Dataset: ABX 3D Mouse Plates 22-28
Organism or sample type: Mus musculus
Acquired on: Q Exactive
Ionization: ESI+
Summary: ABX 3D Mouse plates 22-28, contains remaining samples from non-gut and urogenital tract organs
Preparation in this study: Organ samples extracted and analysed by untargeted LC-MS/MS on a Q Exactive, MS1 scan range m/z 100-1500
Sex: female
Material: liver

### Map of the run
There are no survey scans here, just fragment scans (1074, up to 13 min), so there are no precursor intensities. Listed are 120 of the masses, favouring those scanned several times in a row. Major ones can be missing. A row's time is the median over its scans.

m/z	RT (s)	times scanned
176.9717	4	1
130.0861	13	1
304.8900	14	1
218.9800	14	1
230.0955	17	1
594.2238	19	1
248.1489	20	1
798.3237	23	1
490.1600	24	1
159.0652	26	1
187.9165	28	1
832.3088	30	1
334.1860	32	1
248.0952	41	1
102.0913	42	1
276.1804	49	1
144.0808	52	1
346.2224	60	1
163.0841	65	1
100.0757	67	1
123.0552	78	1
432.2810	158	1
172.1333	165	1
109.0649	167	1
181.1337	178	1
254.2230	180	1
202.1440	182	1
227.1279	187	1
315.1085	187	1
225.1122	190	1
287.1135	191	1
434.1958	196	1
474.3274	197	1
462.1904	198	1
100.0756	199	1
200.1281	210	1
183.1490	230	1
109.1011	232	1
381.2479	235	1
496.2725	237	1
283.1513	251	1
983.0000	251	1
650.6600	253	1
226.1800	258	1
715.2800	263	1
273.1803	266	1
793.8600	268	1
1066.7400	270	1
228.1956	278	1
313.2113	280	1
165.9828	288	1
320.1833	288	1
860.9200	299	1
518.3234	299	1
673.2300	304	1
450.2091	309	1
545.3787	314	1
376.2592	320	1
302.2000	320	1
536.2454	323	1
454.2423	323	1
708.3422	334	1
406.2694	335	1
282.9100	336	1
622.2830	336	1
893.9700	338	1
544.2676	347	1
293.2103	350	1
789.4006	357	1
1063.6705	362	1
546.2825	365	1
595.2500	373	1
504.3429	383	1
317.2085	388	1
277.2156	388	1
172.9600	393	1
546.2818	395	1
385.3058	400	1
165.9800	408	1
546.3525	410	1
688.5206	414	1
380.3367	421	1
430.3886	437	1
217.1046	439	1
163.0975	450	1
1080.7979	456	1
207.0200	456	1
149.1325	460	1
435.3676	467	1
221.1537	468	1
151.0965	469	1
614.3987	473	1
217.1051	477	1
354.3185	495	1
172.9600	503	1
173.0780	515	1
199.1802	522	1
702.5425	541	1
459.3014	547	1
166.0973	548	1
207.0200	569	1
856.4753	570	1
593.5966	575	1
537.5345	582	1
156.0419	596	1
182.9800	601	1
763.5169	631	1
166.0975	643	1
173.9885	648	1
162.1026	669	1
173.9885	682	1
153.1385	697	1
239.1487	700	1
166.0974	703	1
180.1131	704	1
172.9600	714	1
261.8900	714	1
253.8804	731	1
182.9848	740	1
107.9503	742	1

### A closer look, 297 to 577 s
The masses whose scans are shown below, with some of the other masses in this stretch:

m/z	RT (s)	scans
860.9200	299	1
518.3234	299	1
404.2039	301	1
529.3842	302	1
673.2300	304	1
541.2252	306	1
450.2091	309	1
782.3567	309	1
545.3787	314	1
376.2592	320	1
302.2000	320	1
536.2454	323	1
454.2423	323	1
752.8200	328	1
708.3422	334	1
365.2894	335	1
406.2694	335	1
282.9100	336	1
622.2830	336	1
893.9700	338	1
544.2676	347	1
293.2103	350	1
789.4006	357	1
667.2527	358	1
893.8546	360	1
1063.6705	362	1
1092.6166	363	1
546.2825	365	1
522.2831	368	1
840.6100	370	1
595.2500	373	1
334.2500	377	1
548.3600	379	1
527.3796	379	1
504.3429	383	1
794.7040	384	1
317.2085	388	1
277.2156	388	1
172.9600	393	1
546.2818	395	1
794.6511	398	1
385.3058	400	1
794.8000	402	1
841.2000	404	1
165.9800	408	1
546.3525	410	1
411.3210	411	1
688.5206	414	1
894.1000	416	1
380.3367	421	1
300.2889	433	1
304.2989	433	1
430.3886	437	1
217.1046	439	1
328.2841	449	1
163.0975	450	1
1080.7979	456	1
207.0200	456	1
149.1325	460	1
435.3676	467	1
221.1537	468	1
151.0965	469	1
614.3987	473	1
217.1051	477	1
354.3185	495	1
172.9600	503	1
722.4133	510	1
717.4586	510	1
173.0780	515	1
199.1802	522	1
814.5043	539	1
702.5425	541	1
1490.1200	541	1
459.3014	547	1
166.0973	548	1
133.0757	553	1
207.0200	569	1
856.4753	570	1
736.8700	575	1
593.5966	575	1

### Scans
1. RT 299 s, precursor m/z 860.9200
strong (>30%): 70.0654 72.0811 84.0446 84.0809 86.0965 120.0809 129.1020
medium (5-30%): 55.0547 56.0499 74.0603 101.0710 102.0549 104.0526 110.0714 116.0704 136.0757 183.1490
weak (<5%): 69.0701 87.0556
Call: Fragments with one fitting formula: 136.0757 C8H10NO+, 129.1020 C6H13N2O+, 120.0809 C8H10N+, 116.0704 C5H10NO2+, 110.0714 C5H8N3+, 102.0549 C4H8NO2+, 101.0710 C4H9N2O+, 86.0965 C5H12N+, 84.0809 C5H10N+, 84.0446 C4H6NO+, 74.0603 C3H8NO+, 72.0811 C4H10N+, 70.0654 C4H8N+, 56.0499 C3H6N+, 55.0547 C4H7+. Often a marker: 120.0809 (phenylalanine immonium), 86.0965 (leucine or isoleucine immonium), 84.0809 (lysine or pipecolate immonium); isomers are possible. No confident formula. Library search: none.

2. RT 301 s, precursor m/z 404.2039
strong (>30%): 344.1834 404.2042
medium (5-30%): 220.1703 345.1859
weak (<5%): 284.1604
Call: Ion formula probably C20H31NNaO6+.
Annotated peaks: 404.2042 C20H31NNaO6+ (precursor); 344.1834 C18H27NNaO4+; 220.1703 C14H22NO+

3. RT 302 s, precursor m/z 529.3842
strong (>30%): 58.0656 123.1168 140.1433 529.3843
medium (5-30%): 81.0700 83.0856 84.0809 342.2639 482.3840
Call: C28H53N2O7+; most likely C28H52N2O7 as [M+H]+. No structure assigned.
Annotated peaks: 529.3843 C28H53N2O7+ (precursor); 342.2639 C19H36NO4+; 140.1433 C9H18N+; 123.1168 C9H15+; 84.0809 C5H10N+; 83.0856 C6H11+; 81.0700 C6H9+; 58.0656 C3H8N+

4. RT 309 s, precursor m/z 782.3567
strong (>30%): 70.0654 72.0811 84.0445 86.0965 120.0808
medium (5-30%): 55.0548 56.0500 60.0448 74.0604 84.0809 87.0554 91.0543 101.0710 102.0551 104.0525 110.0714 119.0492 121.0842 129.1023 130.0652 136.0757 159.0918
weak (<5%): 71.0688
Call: Fragments with one fitting formula: 159.0918 C10H11N2+, 136.0757 C8H10NO+, 130.0652 C9H8N+, 129.1023 C6H13N2O+, 120.0808 C8H10N+, 110.0714 C5H8N3+, 102.0551 C4H8NO2+, 101.0710 C4H9N2O+, 91.0543 C7H7+, 87.0554 C3H7N2O+, 86.0965 C5H12N+, 84.0809 C5H10N+, 84.0445 C4H6NO+, 74.0604 C3H8NO+, 72.0811 C4H10N+, 70.0654 C4H8N+, 60.0448 C2H6NO+, 56.0500 C3H6N+, 55.0548 C4H7+. Often a marker: 136.0757 (tyrosine immonium), 120.0808 (phenylalanine immonium), 110.0714 (histidine immonium); isomers are possible. No confident formula. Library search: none.

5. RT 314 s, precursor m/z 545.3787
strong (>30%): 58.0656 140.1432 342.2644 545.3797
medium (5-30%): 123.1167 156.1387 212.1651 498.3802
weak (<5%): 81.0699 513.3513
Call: C28H53N2O8+; most likely C28H52N2O8 as [M+H]+. No structure assigned.
Chance of each structure for C28H52N2O8 [M+H]+: CC1(C)CC(OC(=O)OOC(C)(C)CCC(C)(C)OOC(=O)OC2CC(C)(C)NC(C)(C)C2)CC(C)(C)N1 0.33; CC1(C)CC(OC(=O)CCCCCCCCC(=O)OC2CC(C)(C)N(OO)C(C)(C)C2)CC(C)(C)N1OO 0.28; other 0.39
Annotated peaks: 545.3797 C28H53N2O8+ (precursor); 513.3513 C27H49N2O7+; 342.2644 C19H36NO4+; 212.1651 C12H22NO2+; 156.1387 C9H18NO+; 140.1432 C9H18N+; 123.1167 C9H15+; 81.0699 C6H9+; 58.0656 C3H8N+

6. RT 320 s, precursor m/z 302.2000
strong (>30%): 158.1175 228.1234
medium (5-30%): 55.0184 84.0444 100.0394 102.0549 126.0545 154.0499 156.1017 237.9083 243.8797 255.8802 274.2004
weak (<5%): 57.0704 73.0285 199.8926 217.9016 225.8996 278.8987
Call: Fragments with one fitting formula: 102.0549 C4H8NO2+, 100.0394 C4H6NO2+, 84.0444 C4H6NO+, 55.0184 C3H3O+. Often a marker: 84.0444 (glutamate or glutamine fragment); isomers are possible. No confident formula. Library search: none.

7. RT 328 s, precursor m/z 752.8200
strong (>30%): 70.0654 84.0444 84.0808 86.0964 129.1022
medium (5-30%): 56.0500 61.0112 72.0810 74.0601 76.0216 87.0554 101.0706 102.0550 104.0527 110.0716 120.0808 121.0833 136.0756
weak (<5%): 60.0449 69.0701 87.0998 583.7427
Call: Fragments with one fitting formula: 136.0756 C8H10NO+, 129.1022 C6H13N2O+, 120.0808 C8H10N+, 102.0550 C4H8NO2+, 101.0706 C4H9N2O+, 87.0554 C3H7N2O+, 86.0964 C5H12N+, 84.0808 C5H10N+, 84.0444 C4H6NO+, 74.0601 C3H8NO+, 72.0810 C4H10N+, 70.0654 C4H8N+, 56.0500 C3H6N+. Often a marker: 120.0808 (phenylalanine immonium), 86.0964 (leucine or isoleucine immonium), 84.0808 (lysine or pipecolate immonium); isomers are possible. No confident formula. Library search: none.

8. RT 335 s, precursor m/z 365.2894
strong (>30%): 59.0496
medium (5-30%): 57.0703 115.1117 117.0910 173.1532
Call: C19H41O6+; most likely C19H40O6 as [M+H]+. No structure assigned.
Chance of each structure for C19H40O6 [M+H]+: 5,8,11,14-tetramethyl-4,7,10,13,16-pentaoxaicosan-2-ol, CCCCOCC(C)OCC(C)OCC(C)OCC(C)OCC(C)O 0.08; CCCCOC(C)COC(C)COC(C)COC(C)COC(C)CO 0.06; other 0.86
Annotated peaks: 173.1532 C10H21O2+; 117.0910 C6H13O2+; 115.1117 C7H15O+; 59.0496 C3H7O+; 57.0703 C4H9+

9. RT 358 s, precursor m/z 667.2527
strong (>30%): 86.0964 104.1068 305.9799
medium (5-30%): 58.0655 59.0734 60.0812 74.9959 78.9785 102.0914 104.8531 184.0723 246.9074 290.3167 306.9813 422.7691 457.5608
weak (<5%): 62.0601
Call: Fragments with one fitting formula: 104.1068 C5H14NO+, 102.0914 C5H12NO+, 86.0964 C5H12N+, 60.0812 C3H10N+, 58.0655 C3H8N+. Often a marker: 104.1068 (choline); isomers are possible. No confident formula. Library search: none.

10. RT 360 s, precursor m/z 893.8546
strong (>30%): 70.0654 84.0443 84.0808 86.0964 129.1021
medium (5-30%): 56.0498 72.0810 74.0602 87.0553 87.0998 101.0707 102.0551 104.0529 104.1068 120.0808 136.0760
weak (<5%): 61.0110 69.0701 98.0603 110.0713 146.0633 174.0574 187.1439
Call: Fragments with one fitting formula: 136.0760 C8H10NO+, 129.1021 C6H13N2O+, 120.0808 C8H10N+, 104.1068 C5H14NO+, 102.0551 C4H8NO2+, 101.0707 C4H9N2O+, 87.0553 C3H7N2O+, 86.0964 C5H12N+, 84.0808 C5H10N+, 84.0443 C4H6NO+, 74.0602 C3H8NO+, 72.0810 C4H10N+, 70.0654 C4H8N+, 56.0498 C3H6N+. Often a marker: 120.0808 (phenylalanine immonium), 86.0964 (leucine or isoleucine immonium), 84.0808 (lysine or pipecolate immonium); isomers are possible. No confident formula. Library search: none.

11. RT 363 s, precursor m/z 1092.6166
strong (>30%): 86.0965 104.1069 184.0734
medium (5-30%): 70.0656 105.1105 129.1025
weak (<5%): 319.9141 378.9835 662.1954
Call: Fragments with one fitting formula: 129.1025 C6H13N2O+, 104.1069 C5H14NO+, 86.0965 C5H12N+, 70.0656 C4H8N+. Often a marker: 104.1069 (choline); isomers are possible. No confident formula. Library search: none.

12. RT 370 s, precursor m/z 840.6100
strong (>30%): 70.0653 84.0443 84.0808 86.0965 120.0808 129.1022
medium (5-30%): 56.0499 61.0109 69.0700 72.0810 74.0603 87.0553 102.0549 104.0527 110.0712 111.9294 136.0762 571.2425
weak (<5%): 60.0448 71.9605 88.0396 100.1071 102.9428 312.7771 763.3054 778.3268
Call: Fragments with one fitting formula: 136.0762 C8H10NO+, 129.1022 C6H13N2O+, 120.0808 C8H10N+, 110.0712 C5H8N3+, 102.0549 C4H8NO2+, 87.0553 C3H7N2O+, 86.0965 C5H12N+, 84.0808 C5H10N+, 84.0443 C4H6NO+, 74.0603 C3H8NO+, 72.0810 C4H10N+, 70.0653 C4H8N+, 69.0700 C5H9+, 56.0499 C3H6N+. Often a marker: 120.0808 (phenylalanine immonium), 86.0965 (leucine or isoleucine immonium), 84.0808 (lysine or pipecolate immonium); isomers are possible. No confident formula. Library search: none.

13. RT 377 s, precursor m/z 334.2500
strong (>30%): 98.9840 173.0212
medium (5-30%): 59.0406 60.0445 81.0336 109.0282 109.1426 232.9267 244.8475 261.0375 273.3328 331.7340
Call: Fragments with one fitting formula: 109.0282 C6H5O2+, 81.0336 C5H5O+, 60.0445 C2H6NO+. No confident formula. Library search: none.

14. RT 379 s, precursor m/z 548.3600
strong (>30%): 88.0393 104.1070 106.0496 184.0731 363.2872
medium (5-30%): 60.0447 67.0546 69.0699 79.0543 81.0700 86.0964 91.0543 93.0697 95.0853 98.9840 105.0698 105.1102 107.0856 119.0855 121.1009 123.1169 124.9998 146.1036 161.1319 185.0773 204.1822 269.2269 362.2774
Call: Fragments with one fitting formula: 161.1319 C12H17+, 123.1169 C9H15+, 121.1009 C9H13+, 119.0855 C9H11+, 107.0856 C8H11+, 106.0496 C3H8NO3+, 105.0698 C8H9+, 104.1070 C5H14NO+, 95.0853 C7H11+, 93.0697 C7H9+, 91.0543 C7H7+, 88.0393 C3H6NO2+, 86.0964 C5H12N+, 81.0700 C6H9+, 79.0543 C6H7+, 69.0699 C5H9+, 67.0546 C5H7+, 60.0447 C2H6NO+. Often a marker: 104.1070 (choline); isomers are possible. No confident formula. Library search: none.

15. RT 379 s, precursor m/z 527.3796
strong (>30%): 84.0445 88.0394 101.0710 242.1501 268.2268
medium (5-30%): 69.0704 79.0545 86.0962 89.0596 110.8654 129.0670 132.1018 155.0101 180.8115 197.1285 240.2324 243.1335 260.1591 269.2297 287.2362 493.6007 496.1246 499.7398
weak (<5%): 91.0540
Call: C27H51N4O6+; most likely C27H50N4O6 as [M+H]+. No structure assigned.
Chance of each structure for C27H50N4O6 [M+H]+: CCCCCCCCCCCCCC(=O)NCC(=O)NC(CCC(N)=O)C(=O)NC(CC(C)C)C(=O)O (in silico) 0.07; CCCCCCCCCCCCCC(=O)NCC(=O)NC(CCC(N)=O)C(=O)NC(C(=O)O)C(C)CC (in silico) 0.03; other 0.90
Annotated peaks: 287.2362 C20H31O+; 268.2268 C16H30NO2+; 243.1335 C11H19N2O4+; 242.1501 C11H20N3O3+; 240.2324 C15H30NO+; 197.1285 C10H17N2O2+; 132.1018 C6H14NO2+; 101.0710 C4H9N2O+; 91.0540 C7H7+; 88.0394 C3H6NO2+; 86.0962 C5H12N+; 84.0445 C4H6NO+; 79.0545 C6H7+; 69.0704 C5H9+

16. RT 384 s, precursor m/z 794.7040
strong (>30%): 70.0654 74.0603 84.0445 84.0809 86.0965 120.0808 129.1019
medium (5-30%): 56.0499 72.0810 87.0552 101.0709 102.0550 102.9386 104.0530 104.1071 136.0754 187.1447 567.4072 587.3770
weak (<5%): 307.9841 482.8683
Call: Fragments with one fitting formula: 136.0754 C8H10NO+, 120.0808 C8H10N+, 104.1071 C5H14NO+, 102.0550 C4H8NO2+, 101.0709 C4H9N2O+, 87.0552 C3H7N2O+, 86.0965 C5H12N+, 84.0809 C5H10N+, 84.0445 C4H6NO+, 74.0603 C3H8NO+, 72.0810 C4H10N+, 70.0654 C4H8N+, 56.0499 C3H6N+. Often a marker: 120.0808 (phenylalanine immonium), 86.0965 (leucine or isoleucine immonium), 84.0809 (lysine or pipecolate immonium); isomers are possible. No confident formula. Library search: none.

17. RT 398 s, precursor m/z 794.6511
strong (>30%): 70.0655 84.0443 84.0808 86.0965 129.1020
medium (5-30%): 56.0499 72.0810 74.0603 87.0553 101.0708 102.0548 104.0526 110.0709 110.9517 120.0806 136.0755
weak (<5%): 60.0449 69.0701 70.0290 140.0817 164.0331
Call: Fragments with one fitting formula: 136.0755 C8H10NO+, 129.1020 C6H13N2O+, 120.0806 C8H10N+, 110.0709 C5H8N3+, 102.0548 C4H8NO2+, 101.0708 C4H9N2O+, 87.0553 C3H7N2O+, 86.0965 C5H12N+, 84.0808 C5H10N+, 84.0443 C4H6NO+, 74.0603 C3H8NO+, 72.0810 C4H10N+, 70.0655 C4H8N+, 56.0499 C3H6N+. Often a marker: 120.0806 (phenylalanine immonium), 110.0709 (histidine immonium), 86.0965 (leucine or isoleucine immonium); isomers are possible. No confident formula. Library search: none.

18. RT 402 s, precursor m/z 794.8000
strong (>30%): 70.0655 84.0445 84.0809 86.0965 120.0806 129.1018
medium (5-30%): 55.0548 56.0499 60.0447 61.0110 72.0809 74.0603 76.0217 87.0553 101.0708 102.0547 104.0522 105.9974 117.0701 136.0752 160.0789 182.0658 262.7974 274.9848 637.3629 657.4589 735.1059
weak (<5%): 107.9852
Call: Fragments with one fitting formula: 120.0806 C8H10N+, 117.0701 C9H9+, 102.0547 C4H8NO2+, 101.0708 C4H9N2O+, 87.0553 C3H7N2O+, 86.0965 C5H12N+, 84.0809 C5H10N+, 84.0445 C4H6NO+, 74.0603 C3H8NO+, 72.0809 C4H10N+, 70.0655 C4H8N+, 60.0447 C2H6NO+, 56.0499 C3H6N+, 55.0548 C4H7+. Often a marker: 120.0806 (phenylalanine immonium), 86.0965 (leucine or isoleucine immonium), 84.0809 (lysine or pipecolate immonium); isomers are possible. No confident formula. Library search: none.

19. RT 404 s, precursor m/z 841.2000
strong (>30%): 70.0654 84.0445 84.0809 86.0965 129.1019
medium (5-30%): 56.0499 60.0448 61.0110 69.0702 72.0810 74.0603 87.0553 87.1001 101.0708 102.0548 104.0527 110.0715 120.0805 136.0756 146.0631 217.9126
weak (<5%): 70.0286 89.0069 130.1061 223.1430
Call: Fragments with one fitting formula: 136.0756 C8H10NO+, 129.1019 C6H13N2O+, 120.0805 C8H10N+, 110.0715 C5H8N3+, 102.0548 C4H8NO2+, 101.0708 C4H9N2O+, 87.0553 C3H7N2O+, 86.0965 C5H12N+, 84.0809 C5H10N+, 84.0445 C4H6NO+, 74.0603 C3H8NO+, 72.0810 C4H10N+, 70.0654 C4H8N+, 69.0702 C5H9+, 60.0448 C2H6NO+, 56.0499 C3H6N+. Often a marker: 120.0805 (phenylalanine immonium), 86.0965 (leucine or isoleucine immonium), 84.0809 (lysine or pipecolate immonium); isomers are possible. No confident formula. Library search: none.

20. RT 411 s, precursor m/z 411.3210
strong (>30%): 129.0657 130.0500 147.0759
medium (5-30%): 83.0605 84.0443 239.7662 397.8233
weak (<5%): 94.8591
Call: Ion formula C23H43N2O4+; adduct and structure open. Likely class: Carboxylic acids and derivatives. Possibly formed in the source.
Annotated peaks: 147.0759 C5H11N2O3+; 130.0500 C5H8NO3+; 129.0657 C5H9N2O2+; 84.0443 C4H6NO+; 83.0605 C4H7N2+

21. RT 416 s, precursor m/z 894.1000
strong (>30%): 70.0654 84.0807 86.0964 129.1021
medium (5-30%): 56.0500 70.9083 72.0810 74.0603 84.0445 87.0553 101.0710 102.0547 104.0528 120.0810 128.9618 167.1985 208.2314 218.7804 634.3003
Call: Fragments with one fitting formula: 129.1021 C6H13N2O+, 120.0810 C8H10N+, 102.0547 C4H8NO2+, 101.0710 C4H9N2O+, 87.0553 C3H7N2O+, 86.0964 C5H12N+, 84.0807 C5H10N+, 84.0445 C4H6NO+, 74.0603 C3H8NO+, 72.0810 C4H10N+, 70.0654 C4H8N+, 56.0500 C3H6N+. Often a marker: 120.0810 (phenylalanine immonium), 86.0964 (leucine or isoleucine immonium), 84.0807 (lysine or pipecolate immonium); isomers are possible. No confident formula. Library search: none.

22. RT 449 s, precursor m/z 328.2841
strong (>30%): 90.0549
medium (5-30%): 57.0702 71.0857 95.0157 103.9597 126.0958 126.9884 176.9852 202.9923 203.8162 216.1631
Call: Tentative formulas, best first: C19H38NO3+, score 0.62. If right, neutral C19H37NO3, [M+H]+. If C19H38NO3+: fragments: 90.0549 C3H8NO2+, 71.0857 C5H11+, 57.0702 C4H9+. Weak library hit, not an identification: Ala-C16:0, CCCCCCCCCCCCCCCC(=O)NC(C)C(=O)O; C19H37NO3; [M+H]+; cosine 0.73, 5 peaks.

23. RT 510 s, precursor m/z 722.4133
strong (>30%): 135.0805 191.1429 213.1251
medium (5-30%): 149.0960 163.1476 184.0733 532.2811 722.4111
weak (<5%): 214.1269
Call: C42H57N3NaO6+; most likely C42H57N3O6 as [M+Na]+. No structure assigned.
Chance of each structure for C42H57N3O6 [M+Na]+: Antioxidant TH-1790, Cc1cc(C(C)(C)C)c(O)c(C)c1Cn1c(=O)n(Cc2c(C)cc(C(C)(C)C)c(O)c2C)c(=O)n(Cc2c(C)cc(C(C)(C)C)c(O)c2C)c1=O 0.29; CCCCc1cc(C)c(Cn2c(=O)n(Cc3c(C)cc(CCCC)c(O)c3C)c(=O)n(Cc3c(C)cc(CCCC)c(O)c3C)c2=O)c(C)c1O 0.10; Cc1cc(CC(C)C)c(O)c(C)c1Cn1c(=O)n(Cc2c(C)cc(CC(C)C)c(O)c2C)c(=O)n(Cc2c(C)cc(CC(C)C)c(O)c2C)c1=O 0.05; Cc1c(O)cc(C(C)(C)C)c(C)c1Cn1c(=O)n(Cc2c(C)c(O)cc(C(C)(C)C)c2C)c(=O)n(Cc2c(C)c(O)cc(C(C)(C)C)c2C)c1=O 0.04; CC(C)c1cc(Cn2c(=O)n(Cc3cc(C(C)C)c(O)c(C(C)C)c3)c(=O)n(Cc3cc(C(C)C)c(O)c(C(C)C)c3)c2=O)cc(C(C)C)c1O 0.03; other 0.49
Annotated peaks: 722.4111 C42H57N3NaO6+ (precursor); 213.1251 C13H18NaO+; 191.1429 C13H19O+; 163.1476 C12H19+; 149.0960 C10H13O+; 135.0805 C9H11O+

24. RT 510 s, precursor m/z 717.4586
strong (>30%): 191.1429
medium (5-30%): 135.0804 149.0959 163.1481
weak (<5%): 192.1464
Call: Appears at about the same time as scan 23, and the two masses fit one molecule, C42H57N3O6, as [M+Na]+ there and [M+NH4]+ here. [M+NH4]+ of C42H57N3O6, probably Antioxidant TH-1790, Cc1cc(C(C)(C)C)c(O)c(C)c1Cn1c(=O)n(Cc2c(C)cc(C(C)(C)C)c(O)c2C)c(=O)n(Cc2c(C)cc(C(C)(C)C)c(O)c2C)c1=O.
Chance of each structure for C42H57N3O6 [M+NH4]+: Antioxidant TH-1790, Cc1cc(C(C)(C)C)c(O)c(C)c1Cn1c(=O)n(Cc2c(C)cc(C(C)(C)C)c(O)c2C)c(=O)n(Cc2c(C)cc(C(C)(C)C)c(O)c2C)c1=O 0.82; other 0.18
Annotated peaks: 191.1429 C13H19O+; 163.1481 C12H19+; 149.0959 C10H13O+; 135.0804 C9H11O+

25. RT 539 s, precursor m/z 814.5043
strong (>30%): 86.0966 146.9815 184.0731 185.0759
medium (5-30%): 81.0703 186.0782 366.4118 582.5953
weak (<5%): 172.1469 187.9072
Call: Fragments with one fitting formula: 86.0966 C5H12N+, 81.0703 C6H9+. No confident formula. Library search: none.

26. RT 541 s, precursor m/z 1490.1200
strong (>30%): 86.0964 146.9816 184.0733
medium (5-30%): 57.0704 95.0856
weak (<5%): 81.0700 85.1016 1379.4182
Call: Fragments with one fitting formula: 95.0856 C7H11+, 86.0964 C5H12N+, 57.0704 C4H9+. No confident formula. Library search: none.

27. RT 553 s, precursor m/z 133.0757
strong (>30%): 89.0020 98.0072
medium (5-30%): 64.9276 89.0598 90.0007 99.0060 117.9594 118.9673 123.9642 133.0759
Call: Ion formula probably C8H9N2+. Another ion of the same compound would help confirm this. Much of the strong signal is not assigned to this ion.

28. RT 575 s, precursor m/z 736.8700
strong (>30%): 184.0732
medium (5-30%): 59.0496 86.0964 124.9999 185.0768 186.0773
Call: Fragments with one fitting formula: 86.0964 C5H12N+, 59.0496 C3H7O+. No confident formula. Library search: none.

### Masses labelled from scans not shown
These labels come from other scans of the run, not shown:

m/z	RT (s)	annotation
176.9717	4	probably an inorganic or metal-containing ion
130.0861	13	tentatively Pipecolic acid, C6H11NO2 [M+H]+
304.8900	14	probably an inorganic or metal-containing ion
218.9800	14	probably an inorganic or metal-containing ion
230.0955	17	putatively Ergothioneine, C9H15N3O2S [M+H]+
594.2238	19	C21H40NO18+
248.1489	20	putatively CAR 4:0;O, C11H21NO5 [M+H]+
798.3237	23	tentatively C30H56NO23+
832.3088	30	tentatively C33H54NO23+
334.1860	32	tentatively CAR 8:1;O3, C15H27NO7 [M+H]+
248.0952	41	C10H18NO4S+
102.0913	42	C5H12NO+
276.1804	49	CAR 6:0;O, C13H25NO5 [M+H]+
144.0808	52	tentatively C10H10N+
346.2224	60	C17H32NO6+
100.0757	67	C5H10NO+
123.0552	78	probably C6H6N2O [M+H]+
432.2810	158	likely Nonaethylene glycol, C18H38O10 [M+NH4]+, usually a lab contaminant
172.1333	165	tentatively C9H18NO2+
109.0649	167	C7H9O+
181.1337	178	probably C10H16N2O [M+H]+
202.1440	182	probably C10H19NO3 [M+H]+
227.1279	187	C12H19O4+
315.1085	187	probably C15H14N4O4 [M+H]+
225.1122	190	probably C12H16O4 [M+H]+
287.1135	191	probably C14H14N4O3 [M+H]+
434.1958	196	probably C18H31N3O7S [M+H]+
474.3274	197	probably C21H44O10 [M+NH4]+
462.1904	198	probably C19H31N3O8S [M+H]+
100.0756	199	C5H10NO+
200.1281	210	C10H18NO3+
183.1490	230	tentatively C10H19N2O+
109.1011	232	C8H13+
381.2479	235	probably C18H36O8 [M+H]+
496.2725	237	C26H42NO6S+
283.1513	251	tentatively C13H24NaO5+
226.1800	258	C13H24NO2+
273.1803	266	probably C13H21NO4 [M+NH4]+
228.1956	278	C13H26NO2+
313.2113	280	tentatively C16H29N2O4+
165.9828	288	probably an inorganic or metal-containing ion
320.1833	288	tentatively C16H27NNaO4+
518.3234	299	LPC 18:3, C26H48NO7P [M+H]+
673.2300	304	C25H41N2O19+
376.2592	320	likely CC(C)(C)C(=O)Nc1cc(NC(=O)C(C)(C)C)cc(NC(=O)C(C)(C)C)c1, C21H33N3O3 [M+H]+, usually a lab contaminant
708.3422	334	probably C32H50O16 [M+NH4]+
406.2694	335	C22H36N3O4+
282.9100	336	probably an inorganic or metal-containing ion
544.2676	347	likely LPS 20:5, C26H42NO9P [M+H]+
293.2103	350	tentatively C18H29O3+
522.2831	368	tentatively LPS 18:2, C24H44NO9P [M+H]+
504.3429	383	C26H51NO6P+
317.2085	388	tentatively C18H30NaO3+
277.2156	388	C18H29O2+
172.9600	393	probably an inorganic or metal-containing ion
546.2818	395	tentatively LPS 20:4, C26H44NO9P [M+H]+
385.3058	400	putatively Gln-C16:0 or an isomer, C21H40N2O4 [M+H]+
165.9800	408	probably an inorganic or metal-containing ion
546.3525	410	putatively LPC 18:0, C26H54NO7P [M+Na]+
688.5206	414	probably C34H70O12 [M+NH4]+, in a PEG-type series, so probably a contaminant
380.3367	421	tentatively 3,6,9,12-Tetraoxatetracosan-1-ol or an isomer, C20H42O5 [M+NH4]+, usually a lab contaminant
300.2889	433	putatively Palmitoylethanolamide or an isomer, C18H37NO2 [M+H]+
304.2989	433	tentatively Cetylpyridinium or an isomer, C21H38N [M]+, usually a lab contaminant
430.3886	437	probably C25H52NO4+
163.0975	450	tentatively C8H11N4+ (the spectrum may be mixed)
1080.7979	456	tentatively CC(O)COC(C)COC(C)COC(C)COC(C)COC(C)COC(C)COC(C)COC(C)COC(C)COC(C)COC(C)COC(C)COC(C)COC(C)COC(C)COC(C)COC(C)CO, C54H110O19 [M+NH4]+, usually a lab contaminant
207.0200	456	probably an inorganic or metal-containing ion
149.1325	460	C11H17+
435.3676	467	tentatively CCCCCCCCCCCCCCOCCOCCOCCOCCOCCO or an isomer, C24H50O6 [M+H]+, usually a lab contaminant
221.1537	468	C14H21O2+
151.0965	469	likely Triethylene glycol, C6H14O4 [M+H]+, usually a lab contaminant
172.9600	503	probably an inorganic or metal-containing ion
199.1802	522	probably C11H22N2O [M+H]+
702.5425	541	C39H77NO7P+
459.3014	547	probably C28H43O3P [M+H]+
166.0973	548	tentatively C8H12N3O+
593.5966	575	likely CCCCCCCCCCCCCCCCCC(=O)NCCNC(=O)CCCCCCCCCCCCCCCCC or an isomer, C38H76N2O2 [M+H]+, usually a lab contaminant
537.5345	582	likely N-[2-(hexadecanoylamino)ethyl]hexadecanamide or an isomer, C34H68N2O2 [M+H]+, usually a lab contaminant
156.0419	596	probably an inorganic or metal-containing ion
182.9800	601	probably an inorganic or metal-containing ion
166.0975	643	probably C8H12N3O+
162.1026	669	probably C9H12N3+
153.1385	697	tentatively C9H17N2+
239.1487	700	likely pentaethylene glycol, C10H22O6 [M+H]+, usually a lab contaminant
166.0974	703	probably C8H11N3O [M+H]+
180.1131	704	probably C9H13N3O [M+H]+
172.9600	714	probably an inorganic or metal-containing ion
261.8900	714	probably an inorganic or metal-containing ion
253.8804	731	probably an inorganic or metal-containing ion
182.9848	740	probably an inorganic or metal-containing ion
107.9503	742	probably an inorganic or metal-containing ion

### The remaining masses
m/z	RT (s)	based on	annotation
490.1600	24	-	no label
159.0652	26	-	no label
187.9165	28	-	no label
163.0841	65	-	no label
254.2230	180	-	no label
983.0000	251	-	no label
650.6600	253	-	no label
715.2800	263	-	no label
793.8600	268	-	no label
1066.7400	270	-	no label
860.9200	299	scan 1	no label
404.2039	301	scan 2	tentatively C20H31NNaO6+
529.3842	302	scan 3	probably C28H52N2O7 [M+H]+
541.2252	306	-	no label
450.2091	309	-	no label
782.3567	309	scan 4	no label
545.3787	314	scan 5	probably C28H52N2O8 [M+H]+
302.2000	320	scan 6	no label
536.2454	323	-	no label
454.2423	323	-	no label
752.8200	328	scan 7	no label
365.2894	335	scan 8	probably C19H40O6 [M+H]+
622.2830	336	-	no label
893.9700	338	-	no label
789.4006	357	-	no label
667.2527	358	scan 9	no label
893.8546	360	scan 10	no label
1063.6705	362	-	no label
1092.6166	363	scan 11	no label
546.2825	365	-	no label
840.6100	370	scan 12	no label
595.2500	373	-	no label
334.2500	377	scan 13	no label
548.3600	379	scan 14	no label
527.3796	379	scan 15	probably C27H50N4O6 [M+H]+
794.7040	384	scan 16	no label
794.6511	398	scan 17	no label
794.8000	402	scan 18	no label
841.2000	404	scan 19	no label
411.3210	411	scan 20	C23H43N2O4+
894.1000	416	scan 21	no label
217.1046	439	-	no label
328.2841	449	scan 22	no label
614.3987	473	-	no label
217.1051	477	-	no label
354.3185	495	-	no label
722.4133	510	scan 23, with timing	probably [M+Na]+ of the molecule that gives 717.4586 (likely Antioxidant TH-1790), usually a lab contaminant
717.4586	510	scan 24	likely Antioxidant TH-1790, C42H57N3O6 [M+NH4]+, usually a lab contaminant
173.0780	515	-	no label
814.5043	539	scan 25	no label
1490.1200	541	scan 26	no label
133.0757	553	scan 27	tentatively C8H9N2+ (the spectrum may be mixed)
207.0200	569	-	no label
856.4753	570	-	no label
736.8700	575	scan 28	no label
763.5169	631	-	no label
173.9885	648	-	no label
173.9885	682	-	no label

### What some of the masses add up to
- At 510 s, 2 masses probably come from one molecule, likely Antioxidant TH-1790 (C42H57N3O6), usually a lab contaminant: 717.4586 [M+NH4]+ and 722.4133 [M+Na]+.